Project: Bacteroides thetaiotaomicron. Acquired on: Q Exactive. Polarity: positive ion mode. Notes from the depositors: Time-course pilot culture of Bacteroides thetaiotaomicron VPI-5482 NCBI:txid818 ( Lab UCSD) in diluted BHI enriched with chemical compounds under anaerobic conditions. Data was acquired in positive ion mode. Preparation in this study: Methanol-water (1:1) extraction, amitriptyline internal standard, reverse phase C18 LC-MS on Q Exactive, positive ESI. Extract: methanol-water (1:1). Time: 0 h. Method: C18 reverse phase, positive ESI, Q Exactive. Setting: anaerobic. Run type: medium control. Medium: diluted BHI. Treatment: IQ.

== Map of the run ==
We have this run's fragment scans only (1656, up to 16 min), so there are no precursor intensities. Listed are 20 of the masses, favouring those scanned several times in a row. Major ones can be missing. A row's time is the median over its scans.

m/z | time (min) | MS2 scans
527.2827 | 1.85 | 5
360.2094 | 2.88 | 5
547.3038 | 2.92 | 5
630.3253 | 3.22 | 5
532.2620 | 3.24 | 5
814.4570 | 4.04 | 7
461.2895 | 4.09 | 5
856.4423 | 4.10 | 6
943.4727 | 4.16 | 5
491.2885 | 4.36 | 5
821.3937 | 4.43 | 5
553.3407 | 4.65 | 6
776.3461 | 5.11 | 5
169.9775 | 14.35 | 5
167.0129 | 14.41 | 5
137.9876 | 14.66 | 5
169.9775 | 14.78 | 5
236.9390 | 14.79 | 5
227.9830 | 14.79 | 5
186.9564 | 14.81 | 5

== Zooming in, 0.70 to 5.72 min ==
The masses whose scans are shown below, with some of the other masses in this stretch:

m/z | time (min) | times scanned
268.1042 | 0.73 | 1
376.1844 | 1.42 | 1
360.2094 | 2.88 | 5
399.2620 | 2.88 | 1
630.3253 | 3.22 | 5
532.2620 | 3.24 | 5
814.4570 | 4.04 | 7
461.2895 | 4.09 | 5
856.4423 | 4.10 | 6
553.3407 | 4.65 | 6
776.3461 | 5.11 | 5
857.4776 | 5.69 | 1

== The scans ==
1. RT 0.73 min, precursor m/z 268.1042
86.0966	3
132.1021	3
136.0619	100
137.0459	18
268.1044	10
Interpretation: Likely formula C10H13N5O4 ([M+H]+, ion C10H14N5O4+). (p = 0.98). Class: Purine nucleosides.
Assigned peaks: 136.0619 = C5H6N5+; 137.0459 = C5H5N4O+; 268.1044 = precursor
Chance of each structure for C10H13N5O4 [M+H]+: Adenosine, Nc1ncnc2c1ncn2C1OC(CO)C(O)C1O 0.28; none of these 0.72

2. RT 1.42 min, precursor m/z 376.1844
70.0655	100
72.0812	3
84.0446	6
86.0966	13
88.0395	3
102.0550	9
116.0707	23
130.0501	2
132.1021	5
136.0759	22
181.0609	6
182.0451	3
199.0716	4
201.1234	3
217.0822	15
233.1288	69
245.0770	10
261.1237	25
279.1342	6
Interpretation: Ion formula C17H27N3NaO5+; adduct and structure open. Another ion of the same compound would help confirm this. (p = 0.91).
Assigned peaks: 70.0655 = C4H8N+; 84.0446 = C4H6NO+; 86.0966 = C5H12N+; 102.0550 = C4H8NO2+; 116.0707 = C5H10NO2+; 132.1021 = C6H14NO2+; 136.0759 = C8H10NO+; 181.0609 = C8H9N2O3+; 217.0822 = C8H13N2O5+; 233.1288 = C13H17N2O2+; 261.1237 = C14H17N2O3+; 279.1342 = C14H19N2O4+

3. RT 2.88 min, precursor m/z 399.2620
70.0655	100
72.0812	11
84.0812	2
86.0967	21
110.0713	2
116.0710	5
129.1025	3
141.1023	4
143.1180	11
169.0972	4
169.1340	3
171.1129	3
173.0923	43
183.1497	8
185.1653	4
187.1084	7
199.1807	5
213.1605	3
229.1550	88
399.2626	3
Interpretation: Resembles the [M+H]+ spectrum of diprotin A (CCC(C)C(N)C(=O)N1CCCC1C(=O)NC(C(=O)O)C(C)CC, m/z 342.2387); the precursor differs by +C2H3NO. 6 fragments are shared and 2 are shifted. Formula C19H34N4O5, [M+H]+. The link is tentative.
Assigned peaks: 70.0655 = C4H8N+; 72.0812 = C4H10N+; 84.0812 = C5H10N+; 86.0967 = C5H12N+; 116.0710 = C5H10NO2+; 129.1025 = C6H13N2O+; 141.1023 = C7H13N2O+; 143.1180 = C7H15N2O+; 173.0923 = C7H13N2O3+; 183.1497 = C10H19N2O+; 229.1550 = C11H21N2O3+; 399.2626 = precursor

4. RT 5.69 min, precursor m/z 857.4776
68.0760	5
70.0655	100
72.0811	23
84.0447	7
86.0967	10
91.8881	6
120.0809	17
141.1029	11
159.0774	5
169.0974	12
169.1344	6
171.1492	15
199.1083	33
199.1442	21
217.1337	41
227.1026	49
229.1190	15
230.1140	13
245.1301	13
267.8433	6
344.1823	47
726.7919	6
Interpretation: Likely formula C42H64N8O11 ([M+H]+, ion C42H65N8O11+). (p = 0.92). Class: Carboxylic acids and derivatives.
Assigned peaks: 70.0655 = C4H8N+; 72.0811 = C4H10N+; 84.0447 = C4H6NO+; 86.0967 = C5H12N+; 120.0809 = C8H10N+; 141.1029 = C7H13N2O+; 159.0774 = C6H11N2O3+; 169.0974 = C8H13N2O2+; 169.1344 = C9H17N2O+; 171.1492 = C9H19N2O+; 199.1083 = C9H15N2O3+; 199.1442 = C10H19N2O2+; 217.1337 = C13H17N2O+; 227.1026 = C10H15N2O4+; 230.1140 = C9H16N3O4+
Chance of each structure for C42H64N8O11 [M+H]+: CC(NC(=O)C(NC(=O)C(N)C(C)C)C(C)C)C(=O)N1CCCC1C(=O)NC(Cc1ccccc1)C(=O)N1CCCC1C(=O)NC(CCC(=O)O)C(=O)NC(C(=O)O)C(C)C (in silico) 0.13; none of these 0.87

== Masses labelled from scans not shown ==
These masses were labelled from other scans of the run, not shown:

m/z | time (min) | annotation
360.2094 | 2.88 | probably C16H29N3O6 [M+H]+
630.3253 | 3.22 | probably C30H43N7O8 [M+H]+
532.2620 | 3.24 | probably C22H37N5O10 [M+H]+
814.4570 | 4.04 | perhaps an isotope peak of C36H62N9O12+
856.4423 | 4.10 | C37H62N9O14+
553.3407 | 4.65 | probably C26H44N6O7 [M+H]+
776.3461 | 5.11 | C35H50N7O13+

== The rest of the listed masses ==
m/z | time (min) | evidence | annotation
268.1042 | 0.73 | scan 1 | probably C10H13N5O4 [M+H]+
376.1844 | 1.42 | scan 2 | probably C17H27N3NaO5+
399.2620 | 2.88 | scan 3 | probably C19H34N4O5 [M+H]+
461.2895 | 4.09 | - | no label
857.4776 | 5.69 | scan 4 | probably C42H64N8O11 [M+H]+